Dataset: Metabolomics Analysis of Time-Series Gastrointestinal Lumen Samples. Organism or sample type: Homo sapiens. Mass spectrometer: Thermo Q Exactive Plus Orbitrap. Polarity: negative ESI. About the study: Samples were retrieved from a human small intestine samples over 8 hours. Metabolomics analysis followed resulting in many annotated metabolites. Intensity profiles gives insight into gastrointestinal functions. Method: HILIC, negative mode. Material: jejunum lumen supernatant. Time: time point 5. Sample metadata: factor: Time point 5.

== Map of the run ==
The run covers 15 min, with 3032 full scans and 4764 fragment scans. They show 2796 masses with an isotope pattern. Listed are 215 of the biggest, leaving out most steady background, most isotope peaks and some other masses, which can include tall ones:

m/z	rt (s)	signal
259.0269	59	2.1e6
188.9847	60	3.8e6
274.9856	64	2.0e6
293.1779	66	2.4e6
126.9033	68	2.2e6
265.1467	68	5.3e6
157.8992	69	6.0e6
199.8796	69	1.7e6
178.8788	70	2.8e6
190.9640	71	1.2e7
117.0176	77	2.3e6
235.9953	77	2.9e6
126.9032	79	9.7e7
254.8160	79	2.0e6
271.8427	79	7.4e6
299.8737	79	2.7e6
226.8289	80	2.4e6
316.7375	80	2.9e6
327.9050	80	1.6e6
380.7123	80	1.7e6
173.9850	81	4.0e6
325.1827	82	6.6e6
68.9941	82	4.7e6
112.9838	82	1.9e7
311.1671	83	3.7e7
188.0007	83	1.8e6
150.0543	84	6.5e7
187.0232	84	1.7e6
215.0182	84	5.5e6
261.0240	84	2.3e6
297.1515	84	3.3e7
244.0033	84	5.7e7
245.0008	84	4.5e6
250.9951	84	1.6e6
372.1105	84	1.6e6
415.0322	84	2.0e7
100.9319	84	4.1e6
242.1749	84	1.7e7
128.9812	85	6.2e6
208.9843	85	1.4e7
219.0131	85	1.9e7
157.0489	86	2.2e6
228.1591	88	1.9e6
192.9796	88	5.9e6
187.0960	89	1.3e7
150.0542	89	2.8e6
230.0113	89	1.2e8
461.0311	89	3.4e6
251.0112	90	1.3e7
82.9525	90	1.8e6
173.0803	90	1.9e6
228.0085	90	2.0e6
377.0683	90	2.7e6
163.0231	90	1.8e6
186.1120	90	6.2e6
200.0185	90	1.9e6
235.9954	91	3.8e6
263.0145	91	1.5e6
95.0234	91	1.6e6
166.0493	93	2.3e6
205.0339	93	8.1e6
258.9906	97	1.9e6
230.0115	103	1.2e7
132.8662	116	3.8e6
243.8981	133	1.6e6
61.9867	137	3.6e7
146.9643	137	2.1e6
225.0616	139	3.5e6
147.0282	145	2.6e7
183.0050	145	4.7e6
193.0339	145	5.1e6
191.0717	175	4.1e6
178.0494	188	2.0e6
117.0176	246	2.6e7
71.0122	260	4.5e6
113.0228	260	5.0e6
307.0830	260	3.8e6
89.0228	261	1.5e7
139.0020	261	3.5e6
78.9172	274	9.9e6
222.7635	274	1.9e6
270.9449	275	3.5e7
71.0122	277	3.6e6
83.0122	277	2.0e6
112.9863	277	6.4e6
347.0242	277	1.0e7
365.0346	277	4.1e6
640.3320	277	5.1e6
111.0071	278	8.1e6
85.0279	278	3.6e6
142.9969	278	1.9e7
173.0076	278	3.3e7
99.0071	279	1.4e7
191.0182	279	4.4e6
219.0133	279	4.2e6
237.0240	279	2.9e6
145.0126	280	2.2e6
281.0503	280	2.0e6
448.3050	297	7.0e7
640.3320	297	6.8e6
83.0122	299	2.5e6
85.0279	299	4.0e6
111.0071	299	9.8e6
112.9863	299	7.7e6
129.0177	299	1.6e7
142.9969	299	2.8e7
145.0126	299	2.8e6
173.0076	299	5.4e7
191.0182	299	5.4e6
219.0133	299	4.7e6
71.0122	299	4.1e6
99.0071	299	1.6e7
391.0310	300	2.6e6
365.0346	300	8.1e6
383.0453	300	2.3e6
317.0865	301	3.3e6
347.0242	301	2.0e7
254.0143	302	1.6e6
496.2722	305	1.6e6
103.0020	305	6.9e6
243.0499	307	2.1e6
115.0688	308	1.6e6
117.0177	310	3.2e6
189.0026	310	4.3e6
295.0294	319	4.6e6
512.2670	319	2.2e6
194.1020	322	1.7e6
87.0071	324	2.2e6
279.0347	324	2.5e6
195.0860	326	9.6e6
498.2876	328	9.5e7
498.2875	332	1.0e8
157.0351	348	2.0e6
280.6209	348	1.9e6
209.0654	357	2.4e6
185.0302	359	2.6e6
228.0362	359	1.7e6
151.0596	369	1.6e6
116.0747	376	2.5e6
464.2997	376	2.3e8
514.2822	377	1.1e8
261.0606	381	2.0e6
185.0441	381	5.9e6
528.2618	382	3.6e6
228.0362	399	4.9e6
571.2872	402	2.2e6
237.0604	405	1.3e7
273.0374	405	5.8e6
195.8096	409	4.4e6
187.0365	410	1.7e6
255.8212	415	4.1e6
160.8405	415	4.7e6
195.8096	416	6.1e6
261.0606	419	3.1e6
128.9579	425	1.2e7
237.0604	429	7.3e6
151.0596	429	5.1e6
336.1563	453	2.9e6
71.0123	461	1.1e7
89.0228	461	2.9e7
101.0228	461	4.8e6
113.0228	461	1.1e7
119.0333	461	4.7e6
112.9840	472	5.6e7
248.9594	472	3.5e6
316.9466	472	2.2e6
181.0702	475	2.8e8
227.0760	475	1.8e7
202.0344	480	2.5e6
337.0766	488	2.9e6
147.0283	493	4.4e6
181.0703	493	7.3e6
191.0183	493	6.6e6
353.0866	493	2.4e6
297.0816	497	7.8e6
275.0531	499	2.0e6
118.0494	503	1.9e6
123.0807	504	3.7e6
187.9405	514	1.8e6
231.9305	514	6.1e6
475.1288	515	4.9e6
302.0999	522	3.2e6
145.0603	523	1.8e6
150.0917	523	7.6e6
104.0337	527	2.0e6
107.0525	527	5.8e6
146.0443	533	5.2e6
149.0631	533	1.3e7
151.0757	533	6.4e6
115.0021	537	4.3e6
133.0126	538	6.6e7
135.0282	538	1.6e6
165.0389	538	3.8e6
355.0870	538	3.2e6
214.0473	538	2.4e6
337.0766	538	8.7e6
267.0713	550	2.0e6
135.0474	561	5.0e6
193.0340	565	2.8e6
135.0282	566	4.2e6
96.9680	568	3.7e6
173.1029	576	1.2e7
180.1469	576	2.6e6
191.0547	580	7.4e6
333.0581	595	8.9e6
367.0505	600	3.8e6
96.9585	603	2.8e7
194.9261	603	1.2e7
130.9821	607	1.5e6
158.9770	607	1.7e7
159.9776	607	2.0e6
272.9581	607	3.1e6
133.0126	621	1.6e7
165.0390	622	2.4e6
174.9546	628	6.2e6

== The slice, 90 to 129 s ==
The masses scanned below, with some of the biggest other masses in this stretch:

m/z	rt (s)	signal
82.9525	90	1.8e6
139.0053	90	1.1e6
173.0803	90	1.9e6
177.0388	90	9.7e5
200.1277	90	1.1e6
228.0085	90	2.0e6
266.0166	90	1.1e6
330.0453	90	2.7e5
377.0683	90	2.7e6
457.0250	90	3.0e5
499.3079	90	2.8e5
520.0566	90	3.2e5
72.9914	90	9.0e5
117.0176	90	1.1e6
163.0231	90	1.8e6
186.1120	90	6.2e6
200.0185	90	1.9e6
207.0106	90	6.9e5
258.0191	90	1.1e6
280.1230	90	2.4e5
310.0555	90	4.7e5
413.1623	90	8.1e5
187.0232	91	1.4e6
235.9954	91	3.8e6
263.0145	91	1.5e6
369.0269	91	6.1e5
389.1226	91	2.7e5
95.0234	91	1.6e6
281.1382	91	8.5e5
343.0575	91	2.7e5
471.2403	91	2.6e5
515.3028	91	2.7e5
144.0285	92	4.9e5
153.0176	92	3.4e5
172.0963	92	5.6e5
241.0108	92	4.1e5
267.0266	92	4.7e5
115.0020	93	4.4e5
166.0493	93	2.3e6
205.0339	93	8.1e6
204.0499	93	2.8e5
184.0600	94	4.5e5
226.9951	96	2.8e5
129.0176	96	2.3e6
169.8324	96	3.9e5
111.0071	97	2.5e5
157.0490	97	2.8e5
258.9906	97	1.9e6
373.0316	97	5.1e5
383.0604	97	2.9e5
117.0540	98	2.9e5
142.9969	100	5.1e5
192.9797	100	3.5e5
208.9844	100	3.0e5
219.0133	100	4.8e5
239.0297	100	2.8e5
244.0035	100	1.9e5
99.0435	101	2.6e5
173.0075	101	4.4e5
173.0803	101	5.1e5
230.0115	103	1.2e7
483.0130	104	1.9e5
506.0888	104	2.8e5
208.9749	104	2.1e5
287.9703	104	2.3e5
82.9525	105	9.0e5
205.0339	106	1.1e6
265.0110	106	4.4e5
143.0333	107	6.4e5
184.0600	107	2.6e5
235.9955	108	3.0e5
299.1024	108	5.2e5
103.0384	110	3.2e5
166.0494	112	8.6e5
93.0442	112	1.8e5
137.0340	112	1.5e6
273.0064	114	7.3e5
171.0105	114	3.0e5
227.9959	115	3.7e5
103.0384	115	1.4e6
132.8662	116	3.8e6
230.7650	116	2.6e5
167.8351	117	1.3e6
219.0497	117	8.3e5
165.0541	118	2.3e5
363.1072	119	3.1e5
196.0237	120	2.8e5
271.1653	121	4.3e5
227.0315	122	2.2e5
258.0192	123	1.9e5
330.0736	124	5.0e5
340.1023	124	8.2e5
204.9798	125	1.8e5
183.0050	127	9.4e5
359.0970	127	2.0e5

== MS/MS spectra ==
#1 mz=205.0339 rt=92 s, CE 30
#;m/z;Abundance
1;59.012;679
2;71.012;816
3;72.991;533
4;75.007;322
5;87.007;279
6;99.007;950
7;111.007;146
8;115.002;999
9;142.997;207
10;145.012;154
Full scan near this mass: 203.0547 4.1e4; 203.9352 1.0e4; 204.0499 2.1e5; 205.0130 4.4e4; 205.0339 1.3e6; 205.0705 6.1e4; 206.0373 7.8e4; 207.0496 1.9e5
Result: Composition C7H9O7-; not identified further. Estimated probability 1.00.
Assigned peaks:
  145.012: C5H5O5- (loss of C2H4O2)
  142.997: C5H3O5- (loss of C2H6O2)
  115.002: C4H3O4- (loss of C3H6O3)
  111.007: C5H3O3- (loss of C2H6O4)
  99.007: C4H3O3-
  87.007: C3H3O3-
  75.007: C2H3O3-
  72.991: C2HO3-
  71.012: C3H3O2-
  59.012: C2H3O2-

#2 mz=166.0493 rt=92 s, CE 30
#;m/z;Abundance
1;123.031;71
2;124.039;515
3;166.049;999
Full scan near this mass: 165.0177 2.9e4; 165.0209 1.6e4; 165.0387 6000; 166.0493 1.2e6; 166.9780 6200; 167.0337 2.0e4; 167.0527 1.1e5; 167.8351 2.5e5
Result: Ion C8H8NO3-, likely [M-H]- of C8H9NO3; structure open. Estimated probability 0.77.
Assigned peaks:
  166.049: C8H8NO3- (precursor)
  124.039: C6H6NO2- (loss of C2H2O)

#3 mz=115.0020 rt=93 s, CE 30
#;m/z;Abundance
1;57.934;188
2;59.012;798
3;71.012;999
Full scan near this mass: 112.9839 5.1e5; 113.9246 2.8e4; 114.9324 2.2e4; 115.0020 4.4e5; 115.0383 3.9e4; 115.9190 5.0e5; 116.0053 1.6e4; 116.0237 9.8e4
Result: Tentative composition C4H3O4-. Estimated probability 0.52.
Assigned peaks:
  71.012: C3H3O2- (loss of CO2)
  59.012: C2H3O2- (loss of C2O2)
Ranked candidates for C4H4O4 [M-H]-:
  Fumaric acid, O=C(O)C=CC(=O)O, p=0.27
  not listed, p=0.73

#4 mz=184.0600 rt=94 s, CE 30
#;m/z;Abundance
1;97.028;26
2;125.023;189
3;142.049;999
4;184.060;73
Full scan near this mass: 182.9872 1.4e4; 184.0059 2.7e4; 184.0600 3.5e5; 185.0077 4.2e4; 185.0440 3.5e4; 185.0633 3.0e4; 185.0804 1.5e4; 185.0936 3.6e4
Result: Tentative composition C8H10NO4-. Estimated probability 0.74.
Assigned peaks:
  184.060: C8H10NO4- (precursor)
  142.049: C6H8NO3- (loss of C2H2O)
  125.023: C6H5O3- (loss of C2H5NO)

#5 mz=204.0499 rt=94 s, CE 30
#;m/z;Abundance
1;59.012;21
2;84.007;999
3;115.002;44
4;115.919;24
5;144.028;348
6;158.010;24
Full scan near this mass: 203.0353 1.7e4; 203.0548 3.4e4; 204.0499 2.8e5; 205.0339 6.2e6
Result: Tentative composition C7H10NO6-. Estimated probability 0.85.
Assigned peaks:
  144.028: C5H6NO4- (loss of C2H4O2)
  115.002: C4H3O4- (loss of C3H7NO2)
  84.007: C3H2NO2-

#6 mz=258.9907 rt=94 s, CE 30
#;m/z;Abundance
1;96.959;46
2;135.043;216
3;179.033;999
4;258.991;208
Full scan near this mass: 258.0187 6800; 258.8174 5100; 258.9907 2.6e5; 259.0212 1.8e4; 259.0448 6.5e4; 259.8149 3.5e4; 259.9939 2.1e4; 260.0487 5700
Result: Ion C9H7O7S-, likely [M-H]- of C9H8O7S; structure open. Estimated probability 1.00.
Assigned peaks:
  258.991: C9H7O7S- (precursor)
  179.033: C9H7O4- (loss of SO3)
  135.043: C8H7O2-
  96.959: HO4S-

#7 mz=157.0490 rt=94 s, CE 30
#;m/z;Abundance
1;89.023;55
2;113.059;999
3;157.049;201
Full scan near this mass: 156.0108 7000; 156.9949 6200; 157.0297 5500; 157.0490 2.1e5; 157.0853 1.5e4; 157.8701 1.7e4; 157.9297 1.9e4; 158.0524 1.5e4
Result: Composition C7H9O4-; not identified further. Estimated probability 1.00.
Assigned peaks:
  157.049: C7H9O4- (precursor)
  113.059: C6H9O2- (loss of CO2)
  89.023: C3H5O3- (loss of C4H4O)

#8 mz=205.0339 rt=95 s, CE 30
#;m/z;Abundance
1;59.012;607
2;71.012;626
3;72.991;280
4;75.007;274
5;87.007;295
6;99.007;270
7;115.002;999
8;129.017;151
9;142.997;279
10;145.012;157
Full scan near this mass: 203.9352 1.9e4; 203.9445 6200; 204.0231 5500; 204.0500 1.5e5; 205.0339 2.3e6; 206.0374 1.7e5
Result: Composition C7H9O7-; not identified further. Estimated probability 1.00.
Assigned peaks:
  145.012: C5H5O5- (loss of C2H4O2)
  142.997: C5H3O5- (loss of C2H6O2)
  129.017: C5H5O4- (loss of C2H4O3)
  115.002: C4H3O4- (loss of C3H6O3)
  99.007: C4H3O3-
  87.007: C3H3O3-
  75.007: C2H3O3-
  72.991: C2HO3-
  71.012: C3H3O2-
  59.012: C2H3O2-

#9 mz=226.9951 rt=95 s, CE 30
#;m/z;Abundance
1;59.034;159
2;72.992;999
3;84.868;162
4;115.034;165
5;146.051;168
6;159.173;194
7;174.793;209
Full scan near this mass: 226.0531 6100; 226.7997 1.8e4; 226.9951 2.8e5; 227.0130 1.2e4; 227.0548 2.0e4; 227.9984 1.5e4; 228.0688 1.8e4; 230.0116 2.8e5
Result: Formula candidates: C6H8ClO7- 0.27; C5H8O8P- 0.12. Fragments with one fitting formula: 72.992 C2HO3-.

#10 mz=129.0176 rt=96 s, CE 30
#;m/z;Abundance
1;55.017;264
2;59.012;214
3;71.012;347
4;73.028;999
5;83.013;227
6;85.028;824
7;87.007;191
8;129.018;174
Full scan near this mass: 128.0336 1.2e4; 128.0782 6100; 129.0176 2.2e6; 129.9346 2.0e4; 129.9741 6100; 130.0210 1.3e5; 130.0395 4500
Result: Composition C5H5O4-; not identified further. May be an in-source fragment. Estimated probability 1.00.
Assigned peaks:
  129.018: C5H5O4- (precursor)
  87.007: C3H3O3- (loss of C2H2O)
  85.028: C4H5O2- (loss of CO2)
  83.013: C4H3O2- (loss of CH2O2)
  73.028: C3H5O2- (loss of C2O2)
  71.012: C3H3O2- (loss of C2H2O2)
  59.012: C2H3O2- (loss of C3H2O2)
  55.017: C3H3O- (loss of C2H2O3)

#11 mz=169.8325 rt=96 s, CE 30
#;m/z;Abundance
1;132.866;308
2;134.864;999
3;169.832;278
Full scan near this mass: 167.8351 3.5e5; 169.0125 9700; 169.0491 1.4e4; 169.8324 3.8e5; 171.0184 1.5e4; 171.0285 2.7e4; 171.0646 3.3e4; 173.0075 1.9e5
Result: Reads as inorganic or metal-containing ion. This scan alone may not settle the call. Estimated probability 0.78.

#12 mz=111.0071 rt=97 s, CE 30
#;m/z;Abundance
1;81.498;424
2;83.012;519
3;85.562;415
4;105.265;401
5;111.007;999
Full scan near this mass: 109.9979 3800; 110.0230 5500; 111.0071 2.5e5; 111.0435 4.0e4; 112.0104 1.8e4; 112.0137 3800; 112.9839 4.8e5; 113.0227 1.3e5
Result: Composition C5H3O3-; not identified further. This scan alone may not settle the call.

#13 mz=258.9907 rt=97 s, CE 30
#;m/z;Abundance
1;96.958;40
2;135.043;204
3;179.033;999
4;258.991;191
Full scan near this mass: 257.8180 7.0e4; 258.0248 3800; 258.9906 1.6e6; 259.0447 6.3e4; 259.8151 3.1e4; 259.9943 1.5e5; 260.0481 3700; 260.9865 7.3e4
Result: Ion C9H7O7S-, likely [M-H]- of C9H8O7S; structure open. Estimated probability 1.00.
Assigned peaks:
  258.991: C9H7O7S- (precursor)
  179.033: C9H7O4- (loss of SO3)
  135.043: C8H7O2-
  96.958: HO4S-

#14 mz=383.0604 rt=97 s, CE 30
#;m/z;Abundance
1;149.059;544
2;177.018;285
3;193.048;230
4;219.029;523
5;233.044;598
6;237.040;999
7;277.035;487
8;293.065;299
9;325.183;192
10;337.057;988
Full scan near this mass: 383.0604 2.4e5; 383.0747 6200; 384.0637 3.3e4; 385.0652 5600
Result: Formula candidates: C17H11N4O7- 0.30; C17H19O6S2- 0.15; C13H19O11S- 0.11.

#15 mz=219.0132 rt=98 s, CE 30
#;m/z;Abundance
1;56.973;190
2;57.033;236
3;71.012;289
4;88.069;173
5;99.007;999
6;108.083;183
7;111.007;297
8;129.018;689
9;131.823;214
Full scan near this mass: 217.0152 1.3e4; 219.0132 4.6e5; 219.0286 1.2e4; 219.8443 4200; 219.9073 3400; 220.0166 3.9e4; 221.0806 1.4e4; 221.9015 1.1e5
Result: Composition C7H7O8-; not identified further. Estimated probability 0.99.
Assigned peaks:
  129.018: C5H5O4- (loss of C2H2O4)
  111.007: C5H3O3-
  99.007: C4H3O3-
  71.012: C3H3O2-
  57.033: C3H5O-

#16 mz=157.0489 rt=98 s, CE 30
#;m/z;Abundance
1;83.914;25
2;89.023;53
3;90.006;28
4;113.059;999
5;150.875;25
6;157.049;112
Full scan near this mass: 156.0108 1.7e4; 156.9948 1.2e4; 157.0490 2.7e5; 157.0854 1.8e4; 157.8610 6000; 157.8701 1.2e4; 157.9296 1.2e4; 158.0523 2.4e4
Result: Tentative composition C7H9O4-. Estimated probability 0.68.
Assigned peaks:
  157.049: C7H9O4- (precursor)
  113.059: C6H9O2- (loss of CO2)
  89.023: C3H5O3- (loss of C4H4O)

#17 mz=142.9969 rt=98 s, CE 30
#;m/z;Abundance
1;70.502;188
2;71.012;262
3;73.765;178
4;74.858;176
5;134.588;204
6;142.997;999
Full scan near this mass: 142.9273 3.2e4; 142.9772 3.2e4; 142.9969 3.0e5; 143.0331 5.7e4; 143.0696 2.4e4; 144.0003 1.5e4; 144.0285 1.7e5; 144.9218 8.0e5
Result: Tentative composition C5H3O5-. This scan alone may not settle the call.

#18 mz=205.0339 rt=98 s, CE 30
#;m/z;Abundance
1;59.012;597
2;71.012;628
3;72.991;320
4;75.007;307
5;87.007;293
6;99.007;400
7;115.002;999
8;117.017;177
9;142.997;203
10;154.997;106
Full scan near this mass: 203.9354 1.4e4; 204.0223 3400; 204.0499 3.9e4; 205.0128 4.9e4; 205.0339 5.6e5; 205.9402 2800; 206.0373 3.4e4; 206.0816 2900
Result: Composition C7H9O7-; not identified further. Estimated probability 1.00.
Assigned peaks:
  142.997: C5H3O5- (loss of C2H6O2)
  117.017: C4H5O4- (loss of C3H4O3)
  115.002: C4H3O4- (loss of C3H6O3)
  99.007: C4H3O3-
  87.007: C3H3O3-
  75.007: C2H3O3-
  72.991: C2HO3-
  71.012: C3H3O2-
  59.012: C2H3O2-

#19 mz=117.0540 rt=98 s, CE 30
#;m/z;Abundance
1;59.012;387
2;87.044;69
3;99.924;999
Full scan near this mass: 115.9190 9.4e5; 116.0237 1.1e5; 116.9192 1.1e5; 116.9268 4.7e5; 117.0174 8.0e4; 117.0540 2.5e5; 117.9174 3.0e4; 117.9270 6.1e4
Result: Composition C5H9O3-; not identified further. This scan alone may not settle the call. The spectrum may be mixed.

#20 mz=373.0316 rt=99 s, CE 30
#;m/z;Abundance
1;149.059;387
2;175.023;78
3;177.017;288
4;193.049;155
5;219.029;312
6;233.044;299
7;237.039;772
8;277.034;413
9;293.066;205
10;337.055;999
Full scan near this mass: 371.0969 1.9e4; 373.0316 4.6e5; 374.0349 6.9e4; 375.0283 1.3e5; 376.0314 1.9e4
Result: Ion C15H14ClO9-, likely [M+Cl]- of C15H14O9; structure open. Estimated probability 0.79.
Assigned peaks:
  337.055: C15H13O9- (loss of HCl)
  293.066: C14H13O7- (loss of CHClO2)
  277.034: C13H9O7- (loss of C2H5ClO2)
  237.039: C11H9O6-
  233.044: C12H9O5-
  219.029: C11H7O5-
  193.049: C10H9O4-
  177.017: C9H5O4-
  175.023: C6H7O6-
  149.059: C9H9O2-
Ranked candidates for C15H14O9 [M+Cl]-:
  O=C1CC(c2ccc(O)c(O)c2)C2(O1)C(=O)OC1C(O)COC12O (in silico), p=0.07
  O=C1CC(c2cc(O)cc(O)c2)C2(O1)C(=O)OC1C(O)COC12O, p=0.06
  O=C1CC(c2ccc(O)c(O)c2)C2(O1)C(=O)OC(C(O)CO)C2=O (in silico), p=0.04
  not listed, p=0.83

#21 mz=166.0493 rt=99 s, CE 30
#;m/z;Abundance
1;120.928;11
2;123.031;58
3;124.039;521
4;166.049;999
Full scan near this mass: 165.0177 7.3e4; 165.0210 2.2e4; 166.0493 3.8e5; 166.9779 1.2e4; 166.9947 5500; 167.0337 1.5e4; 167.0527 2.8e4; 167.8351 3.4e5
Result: Ion C8H8NO3-, likely [M-H]- of C8H9NO3; structure open. Estimated probability 0.83.
Assigned peaks:
  166.049: C8H8NO3- (precursor)
  124.039: C6H6NO2- (loss of C2H2O)
Ranked candidates for C8H9NO3 [M-H]-:
  3-Hydroxyacetaminophen, CC(=O)Nc1ccc(O)c(O)c1, p=0.37
  not listed, p=0.63

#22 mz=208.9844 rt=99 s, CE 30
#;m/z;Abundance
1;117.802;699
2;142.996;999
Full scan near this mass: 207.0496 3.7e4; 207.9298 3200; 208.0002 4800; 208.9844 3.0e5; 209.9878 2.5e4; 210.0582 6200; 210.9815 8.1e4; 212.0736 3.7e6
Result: Tentatively Dehydroascorbic acid, O=C1OC(C(O)CO)C(=O)C1=O (C6H6O6, [M+Cl]-). Another ion of the same compound would help confirm this. Estimated probability 0.65.
Assigned peaks:
  142.996: C5H3O5- (loss of CH3ClO)

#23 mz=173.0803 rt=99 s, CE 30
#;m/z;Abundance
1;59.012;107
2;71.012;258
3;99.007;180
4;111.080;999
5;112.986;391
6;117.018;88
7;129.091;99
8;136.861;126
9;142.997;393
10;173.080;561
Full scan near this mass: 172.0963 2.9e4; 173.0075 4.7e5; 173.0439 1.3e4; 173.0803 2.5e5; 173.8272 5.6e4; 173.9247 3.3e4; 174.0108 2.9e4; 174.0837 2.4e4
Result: Composition C8H13O4-; not identified further. Estimated probability 0.92.
Assigned peaks:
  173.080: C8H13O4- (precursor)
  129.091: C7H13O2- (loss of CO2)
  117.018: C4H5O4- (loss of C4H8)
  111.080: C7H11O- (loss of CH2O3)
  99.007: C4H3O3- (loss of C4H10O)
  71.012: C3H3O2-
  59.012: C2H3O2-

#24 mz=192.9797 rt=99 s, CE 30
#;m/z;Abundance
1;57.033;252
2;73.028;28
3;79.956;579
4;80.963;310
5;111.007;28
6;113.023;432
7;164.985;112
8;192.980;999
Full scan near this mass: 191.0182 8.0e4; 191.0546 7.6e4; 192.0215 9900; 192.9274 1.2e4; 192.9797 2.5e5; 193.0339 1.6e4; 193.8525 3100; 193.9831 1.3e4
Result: Ion C5H5O6S-, likely [M-H]- of C5H6O6S; structure open. Estimated probability 0.97.
Assigned peaks:
  192.980: C5H5O6S- (precursor)
  164.985: C4H5O5S- (loss of CO)
  113.023: C5H5O3- (loss of SO3)
  111.007: C5H3O3- (loss of H2O3S)
  80.963: HO3S-
  73.028: C3H5O2-
  57.033: C3H5O-

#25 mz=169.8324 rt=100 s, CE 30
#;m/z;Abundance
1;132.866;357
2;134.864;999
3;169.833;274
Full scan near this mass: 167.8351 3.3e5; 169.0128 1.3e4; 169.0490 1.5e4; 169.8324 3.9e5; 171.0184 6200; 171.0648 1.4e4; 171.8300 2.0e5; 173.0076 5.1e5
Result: Reads as inorganic or metal-containing ion. This scan alone may not settle the call. Estimated probability 0.78.

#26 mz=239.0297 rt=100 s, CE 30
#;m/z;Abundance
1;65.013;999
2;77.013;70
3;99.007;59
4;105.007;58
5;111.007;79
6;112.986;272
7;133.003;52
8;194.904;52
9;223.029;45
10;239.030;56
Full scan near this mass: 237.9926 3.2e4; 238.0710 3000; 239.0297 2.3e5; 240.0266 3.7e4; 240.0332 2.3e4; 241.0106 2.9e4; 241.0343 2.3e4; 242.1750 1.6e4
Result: Tentative composition C9H7N2O6-. Estimated probability 0.83.
Assigned peaks:
  239.030: C9H7N2O6- (precursor)
  112.986: C4HO4-
  111.007: C5H3O3-
  99.007: C4H3O3-
  77.013: C4HN2-
  65.013: C3HN2-

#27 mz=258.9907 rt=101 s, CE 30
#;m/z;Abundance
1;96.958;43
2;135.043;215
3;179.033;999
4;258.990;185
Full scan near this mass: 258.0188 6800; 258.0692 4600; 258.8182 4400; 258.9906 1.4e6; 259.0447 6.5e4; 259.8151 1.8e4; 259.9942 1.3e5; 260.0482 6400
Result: Ion C9H7O7S-, likely [M-H]- of C9H8O7S; structure open. Estimated probability 1.00.
Assigned peaks:
  258.990: C9H7O7S- (precursor)
  179.033: C9H7O4- (loss of SO3)
  135.043: C8H7O2-
  96.958: HO4S-

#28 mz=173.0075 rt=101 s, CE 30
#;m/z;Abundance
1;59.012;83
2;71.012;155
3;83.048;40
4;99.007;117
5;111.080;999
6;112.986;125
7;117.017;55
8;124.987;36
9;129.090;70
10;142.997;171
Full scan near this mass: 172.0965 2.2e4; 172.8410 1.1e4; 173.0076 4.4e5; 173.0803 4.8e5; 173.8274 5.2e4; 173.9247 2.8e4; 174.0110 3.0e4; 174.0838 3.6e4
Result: Composition C6H5O6-; not identified further. The spectrum may be mixed.

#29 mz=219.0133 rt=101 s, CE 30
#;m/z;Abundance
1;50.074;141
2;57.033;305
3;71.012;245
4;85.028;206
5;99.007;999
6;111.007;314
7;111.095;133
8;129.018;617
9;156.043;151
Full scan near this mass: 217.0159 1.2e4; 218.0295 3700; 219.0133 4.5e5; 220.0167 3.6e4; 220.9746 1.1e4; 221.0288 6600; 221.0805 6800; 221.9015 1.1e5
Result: Composition C7H7O8-; not identified further. Estimated probability 0.99.
Assigned peaks:
  129.018: C5H5O4- (loss of C2H2O4)
  111.007: C5H3O3-
  99.007: C4H3O3-
  85.028: C4H5O2-
  71.012: C3H3O2-
  57.033: C3H5O-

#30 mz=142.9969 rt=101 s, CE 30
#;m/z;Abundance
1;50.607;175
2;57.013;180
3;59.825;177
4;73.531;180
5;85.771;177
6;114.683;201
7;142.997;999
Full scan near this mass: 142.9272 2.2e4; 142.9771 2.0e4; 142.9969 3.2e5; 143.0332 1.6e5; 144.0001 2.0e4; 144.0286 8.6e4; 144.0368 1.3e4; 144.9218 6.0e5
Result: Tentative composition C5H3O5-. This scan alone may not settle the call. Much of the strong signal is not assigned to this ion.

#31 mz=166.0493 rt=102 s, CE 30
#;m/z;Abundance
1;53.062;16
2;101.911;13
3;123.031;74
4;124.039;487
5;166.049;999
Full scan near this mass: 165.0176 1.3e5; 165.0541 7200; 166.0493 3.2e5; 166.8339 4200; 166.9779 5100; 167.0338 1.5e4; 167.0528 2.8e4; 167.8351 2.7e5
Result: Ion C8H8NO3-, likely [M-H]- of C8H9NO3; structure open. Estimated probability 0.81.
Assigned peaks:
  166.049: C8H8NO3- (precursor)
  124.039: C6H6NO2- (loss of C2H2O)
Ranked candidates for C8H9NO3 [M-H]-:
  3-Hydroxyacetaminophen, CC(=O)Nc1ccc(O)c(O)c1, p=0.38
  not listed, p=0.62

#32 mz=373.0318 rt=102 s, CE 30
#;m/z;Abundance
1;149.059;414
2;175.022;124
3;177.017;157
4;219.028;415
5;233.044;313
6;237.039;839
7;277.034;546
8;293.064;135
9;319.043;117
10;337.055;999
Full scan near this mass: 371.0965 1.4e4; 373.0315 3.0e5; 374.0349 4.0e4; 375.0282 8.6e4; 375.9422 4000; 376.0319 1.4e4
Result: Ion C15H14ClO9-, likely [M+Cl]- of C15H14O9; structure open. Estimated probability 0.78.
Assigned peaks:
  337.055: C15H13O9- (loss of HCl)
  319.043: C15H11O8-
  293.064: C14H13O7- (loss of CHClO2)
  277.034: C13H9O7- (loss of C2H5ClO2)
  237.039: C11H9O6-
  233.044: C12H9O5-
  219.028: C11H7O5-
  177.017: C9H5O4-
  175.022: C6H7O6-
  149.059: C9H9O2-
Ranked candidates for C15H14O9 [M+Cl]-:
  O=C1CC(c2ccc(O)c(O)c2)C2(O1)C(=O)OC1C(O)COC12O (in silico), p=0.07
  O=C1CC(c2cc(O)cc(O)c2)C2(O1)C(=O)OC1C(O)COC12O, p=0.06
  O=C1CC(c2ccc(O)c(O)c2)C2(O1)C(=O)OC(C(O)CO)C2=O (in silico), p=0.04
  not listed, p=0.83

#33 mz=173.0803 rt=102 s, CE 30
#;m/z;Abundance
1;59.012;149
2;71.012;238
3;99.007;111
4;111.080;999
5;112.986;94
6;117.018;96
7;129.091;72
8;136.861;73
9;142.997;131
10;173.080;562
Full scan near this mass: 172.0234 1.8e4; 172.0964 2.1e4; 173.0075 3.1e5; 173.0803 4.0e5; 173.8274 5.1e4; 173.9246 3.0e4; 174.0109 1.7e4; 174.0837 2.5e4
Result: Composition C8H13O4-; not identified further. Estimated probability 0.92.
Assigned peaks:
  173.080: C8H13O4- (precursor)
  129.091: C7H13O2- (loss of CO2)
  117.018: C4H5O4- (loss of C4H8)
  111.080: C7H11O- (loss of CH2O3)
  99.007: C4H3O3- (loss of C4H10O)
  71.012: C3H3O2-
  59.012: C2H3O2-

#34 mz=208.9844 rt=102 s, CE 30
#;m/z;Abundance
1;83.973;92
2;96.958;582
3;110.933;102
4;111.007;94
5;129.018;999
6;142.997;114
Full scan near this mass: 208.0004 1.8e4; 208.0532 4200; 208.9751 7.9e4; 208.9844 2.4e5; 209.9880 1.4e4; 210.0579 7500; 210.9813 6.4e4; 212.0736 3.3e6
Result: Tentatively Dehydroascorbic acid, O=C1OC(C(O)CO)C(=O)C1=O (C6H6O6, [M+Cl]-). Another ion of the same compound would help confirm this. Estimated probability 0.65.
Assigned peaks:
  142.997: C5H3O5- (loss of CH3ClO)
  129.018: C5H5O4- (loss of CHClO2)
  111.007: C5H3O3- (loss of CH3ClO3)

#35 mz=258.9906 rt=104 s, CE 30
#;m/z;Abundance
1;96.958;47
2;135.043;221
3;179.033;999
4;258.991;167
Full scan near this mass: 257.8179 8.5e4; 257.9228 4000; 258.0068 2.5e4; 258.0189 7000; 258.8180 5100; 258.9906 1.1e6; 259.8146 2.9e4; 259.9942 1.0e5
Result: Ion C9H7O7S-, likely [M-H]- of C9H8O7S; structure open. Estimated probability 1.00.
Assigned peaks:
  258.991: C9H7O7S- (precursor)
  179.033: C9H7O4- (loss of SO3)
  135.043: C8H7O2-
  96.958: HO4S-

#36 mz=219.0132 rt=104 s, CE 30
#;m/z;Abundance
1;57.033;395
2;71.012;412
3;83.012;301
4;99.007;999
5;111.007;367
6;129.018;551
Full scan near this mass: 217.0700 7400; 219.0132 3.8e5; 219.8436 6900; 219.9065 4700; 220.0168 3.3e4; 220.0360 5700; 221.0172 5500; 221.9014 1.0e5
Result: Composition C7H7O8-; not identified further. Estimated probability 0.99.
Assigned peaks:
  129.018: C5H5O4- (loss of C2H2O4)
  111.007: C5H3O3-
  99.007: C4H3O3-
  83.012: C4H3O2-
  71.012: C3H3O2-
  57.033: C3H5O-

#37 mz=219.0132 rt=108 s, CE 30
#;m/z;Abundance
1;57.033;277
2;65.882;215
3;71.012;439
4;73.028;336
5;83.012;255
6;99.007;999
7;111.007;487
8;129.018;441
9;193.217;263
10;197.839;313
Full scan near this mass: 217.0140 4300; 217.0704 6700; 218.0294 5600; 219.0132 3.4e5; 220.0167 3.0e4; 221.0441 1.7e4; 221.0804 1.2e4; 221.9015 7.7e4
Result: Composition C7H7O8-; not identified further. Estimated probability 0.99.
Assigned peaks:
  129.018: C5H5O4- (loss of C2H2O4)
  111.007: C5H3O3-
  99.007: C4H3O3-
  83.012: C4H3O2-
  73.028: C3H5O2-
  71.012: C3H3O2-
  57.033: C3H5O-

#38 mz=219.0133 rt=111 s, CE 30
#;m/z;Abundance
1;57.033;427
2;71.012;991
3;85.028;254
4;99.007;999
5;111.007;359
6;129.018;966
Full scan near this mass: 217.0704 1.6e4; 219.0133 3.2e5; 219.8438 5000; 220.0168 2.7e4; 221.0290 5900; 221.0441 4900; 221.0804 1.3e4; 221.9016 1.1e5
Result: Composition C7H7O8-; not identified further. Estimated probability 0.99.
Assigned peaks:
  129.018: C5H5O4- (loss of C2H2O4)
  111.007: C5H3O3-
  99.007: C4H3O3-
  85.028: C4H5O2-
  71.012: C3H3O2-
  57.033: C3H5O-

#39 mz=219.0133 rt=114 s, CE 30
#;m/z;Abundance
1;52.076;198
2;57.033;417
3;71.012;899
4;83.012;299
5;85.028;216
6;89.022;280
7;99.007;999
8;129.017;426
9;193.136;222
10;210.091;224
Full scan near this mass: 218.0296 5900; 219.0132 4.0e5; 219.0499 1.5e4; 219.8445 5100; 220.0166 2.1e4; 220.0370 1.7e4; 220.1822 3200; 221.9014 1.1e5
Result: Composition C7H7O8-; not identified further. Estimated probability 0.99.
Assigned peaks:
  129.017: C5H5O4- (loss of C2H2O4)
  99.007: C4H3O3-
  89.022: C3H5O3-
  85.028: C4H5O2-
  83.012: C4H3O2-
  71.012: C3H3O2-
  57.033: C3H5O-

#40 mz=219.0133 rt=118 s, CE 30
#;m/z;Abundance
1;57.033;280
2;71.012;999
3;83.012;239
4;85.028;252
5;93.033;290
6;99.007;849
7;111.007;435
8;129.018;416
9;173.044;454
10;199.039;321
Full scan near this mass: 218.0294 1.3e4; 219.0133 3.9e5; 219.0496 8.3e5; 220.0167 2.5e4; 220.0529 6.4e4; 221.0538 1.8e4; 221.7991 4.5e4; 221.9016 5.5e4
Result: Composition C7H7O8-; not identified further. Estimated probability 0.99.
Assigned peaks:
  129.018: C5H5O4- (loss of C2H2O4)
  111.007: C5H3O3-
  99.007: C4H3O3-
  85.028: C4H5O2-
  83.012: C4H3O2-
  71.012: C3H3O2-
  57.033: C3H5O-

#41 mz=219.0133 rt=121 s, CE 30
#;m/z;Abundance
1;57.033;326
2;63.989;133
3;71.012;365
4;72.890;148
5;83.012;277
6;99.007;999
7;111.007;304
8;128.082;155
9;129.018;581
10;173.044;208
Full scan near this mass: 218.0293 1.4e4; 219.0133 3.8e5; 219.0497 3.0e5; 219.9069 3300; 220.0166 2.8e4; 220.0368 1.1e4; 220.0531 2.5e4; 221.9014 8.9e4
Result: Composition C7H7O8-; not identified further. Estimated probability 0.99.
Assigned peaks:
  129.018: C5H5O4- (loss of C2H2O4)
  111.007: C5H3O3-
  99.007: C4H3O3-
  83.012: C4H3O2-
  71.012: C3H3O2-
  57.033: C3H5O-

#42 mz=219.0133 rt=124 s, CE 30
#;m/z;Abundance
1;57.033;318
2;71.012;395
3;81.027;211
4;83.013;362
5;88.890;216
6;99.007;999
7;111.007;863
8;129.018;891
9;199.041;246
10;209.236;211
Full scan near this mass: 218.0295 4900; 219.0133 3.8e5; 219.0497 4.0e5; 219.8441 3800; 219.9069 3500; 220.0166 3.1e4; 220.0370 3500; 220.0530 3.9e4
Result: Composition C7H7O8-; not identified further. Estimated probability 0.99.
Assigned peaks:
  129.018: C5H5O4- (loss of C2H2O4)
  111.007: C5H3O3-
  99.007: C4H3O3-
  83.013: C4H3O2-
  71.012: C3H3O2-
  57.033: C3H5O-

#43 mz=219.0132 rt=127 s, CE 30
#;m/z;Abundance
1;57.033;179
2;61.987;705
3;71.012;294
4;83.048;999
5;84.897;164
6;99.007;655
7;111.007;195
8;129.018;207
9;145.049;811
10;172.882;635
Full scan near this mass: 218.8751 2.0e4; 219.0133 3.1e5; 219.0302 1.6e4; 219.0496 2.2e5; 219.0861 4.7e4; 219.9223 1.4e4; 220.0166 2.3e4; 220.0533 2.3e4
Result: Composition C7H7O8-; not identified further. This scan alone may not settle the call. Much of the strong signal is not assigned to this ion.

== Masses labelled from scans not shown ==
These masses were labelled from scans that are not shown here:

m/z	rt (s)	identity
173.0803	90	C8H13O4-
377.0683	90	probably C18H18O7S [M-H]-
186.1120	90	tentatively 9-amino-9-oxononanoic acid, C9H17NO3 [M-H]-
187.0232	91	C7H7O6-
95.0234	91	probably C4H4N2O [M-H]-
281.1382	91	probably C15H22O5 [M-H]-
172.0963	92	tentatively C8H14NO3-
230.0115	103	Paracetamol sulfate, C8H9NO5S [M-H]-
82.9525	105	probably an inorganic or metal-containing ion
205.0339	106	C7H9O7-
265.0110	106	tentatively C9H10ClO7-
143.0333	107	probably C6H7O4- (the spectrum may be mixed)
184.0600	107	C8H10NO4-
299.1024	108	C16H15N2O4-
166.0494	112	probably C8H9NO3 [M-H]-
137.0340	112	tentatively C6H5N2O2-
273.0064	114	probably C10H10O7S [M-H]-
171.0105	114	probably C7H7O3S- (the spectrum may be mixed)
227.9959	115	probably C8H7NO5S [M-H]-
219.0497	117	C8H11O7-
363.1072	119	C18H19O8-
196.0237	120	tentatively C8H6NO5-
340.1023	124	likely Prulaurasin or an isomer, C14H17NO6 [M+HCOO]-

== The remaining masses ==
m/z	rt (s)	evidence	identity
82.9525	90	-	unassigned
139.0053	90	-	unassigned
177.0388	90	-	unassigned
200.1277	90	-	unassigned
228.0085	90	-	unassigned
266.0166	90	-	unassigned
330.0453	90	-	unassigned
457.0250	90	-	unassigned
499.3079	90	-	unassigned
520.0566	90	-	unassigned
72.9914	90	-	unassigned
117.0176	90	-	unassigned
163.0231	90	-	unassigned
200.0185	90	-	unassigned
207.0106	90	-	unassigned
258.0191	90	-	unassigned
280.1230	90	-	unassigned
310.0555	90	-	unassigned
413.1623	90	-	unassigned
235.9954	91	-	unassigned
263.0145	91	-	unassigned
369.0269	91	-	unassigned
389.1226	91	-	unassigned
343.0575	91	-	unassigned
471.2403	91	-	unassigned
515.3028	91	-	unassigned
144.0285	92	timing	probably an in-source fragment of the molecule that gives 204.0499 (tentatively C7H10NO6-)
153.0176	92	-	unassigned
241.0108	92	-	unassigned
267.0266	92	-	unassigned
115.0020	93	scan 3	tentatively C4H3O4-
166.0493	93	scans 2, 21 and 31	probably C8H9NO3 [M-H]-
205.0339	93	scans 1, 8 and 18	C7H9O7-
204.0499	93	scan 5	tentatively C7H10NO6-
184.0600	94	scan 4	tentatively C8H10NO4-
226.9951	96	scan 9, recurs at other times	unassigned (perhaps background, or a peak's tail)
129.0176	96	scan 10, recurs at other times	C5H5O4- (perhaps background, or a peak's tail)
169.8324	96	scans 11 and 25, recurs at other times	probably an inorganic or metal-containing ion (perhaps background, or a peak's tail)
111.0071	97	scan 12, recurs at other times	probably C5H3O3- (perhaps background, or a peak's tail)
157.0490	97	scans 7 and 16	C7H9O4-
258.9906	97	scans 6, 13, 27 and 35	probably C9H8O7S [M-H]-
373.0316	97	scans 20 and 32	probably C15H14O9 [M+Cl]-
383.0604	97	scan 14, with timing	probably [M+HCOO]- of the molecule that gives 373.0316 (C15H14O9)
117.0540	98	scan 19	probably C5H9O3- (the spectrum may be mixed)
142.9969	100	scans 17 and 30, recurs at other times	tentatively C5H3O5- (perhaps background, or a peak's tail)
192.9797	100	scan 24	probably C5H6O6S [M-H]-
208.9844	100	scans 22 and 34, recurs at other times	tentatively Dehydroascorbic acid, C6H6O6 [M+Cl]- (perhaps background, or a peak's tail)
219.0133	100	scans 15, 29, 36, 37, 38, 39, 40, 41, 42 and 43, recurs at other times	C7H7O8- (perhaps background, or a peak's tail)
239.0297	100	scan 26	tentatively C9H7N2O6-
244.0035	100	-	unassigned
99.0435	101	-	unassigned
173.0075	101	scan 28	probably C6H5O6- (the spectrum may be mixed)
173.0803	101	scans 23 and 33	C8H13O4-
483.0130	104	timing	probably [2M+Na-2H]- of the molecule that gives 230.0115 (Paracetamol sulfate)
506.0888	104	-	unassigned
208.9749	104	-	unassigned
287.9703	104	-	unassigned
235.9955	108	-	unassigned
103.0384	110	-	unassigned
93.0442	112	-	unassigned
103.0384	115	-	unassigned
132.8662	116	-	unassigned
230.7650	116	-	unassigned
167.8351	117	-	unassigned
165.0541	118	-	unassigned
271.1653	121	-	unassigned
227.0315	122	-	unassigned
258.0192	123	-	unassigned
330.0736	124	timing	probably [M+Cl]- of the molecule that gives 340.1023 (likely Prulaurasin or an isomer)
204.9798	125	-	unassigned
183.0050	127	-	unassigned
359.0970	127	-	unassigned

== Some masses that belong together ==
- At 97 s, 2 masses probably come from one molecule, C15H14O9: 373.0316 [M+Cl]- and 383.0604 [M+HCOO]-.
- At 103 s, 2 masses probably come from one molecule, Paracetamol sulfate (C8H9NO5S): 230.0115 [M-H]- and 483.0130 [2M+Na-2H]-.
- At 124 s, 2 masses probably come from one molecule, likely Prulaurasin or an isomer (C14H17NO6): 340.1023 [M+HCOO]- and 330.0736 [M+Cl]-.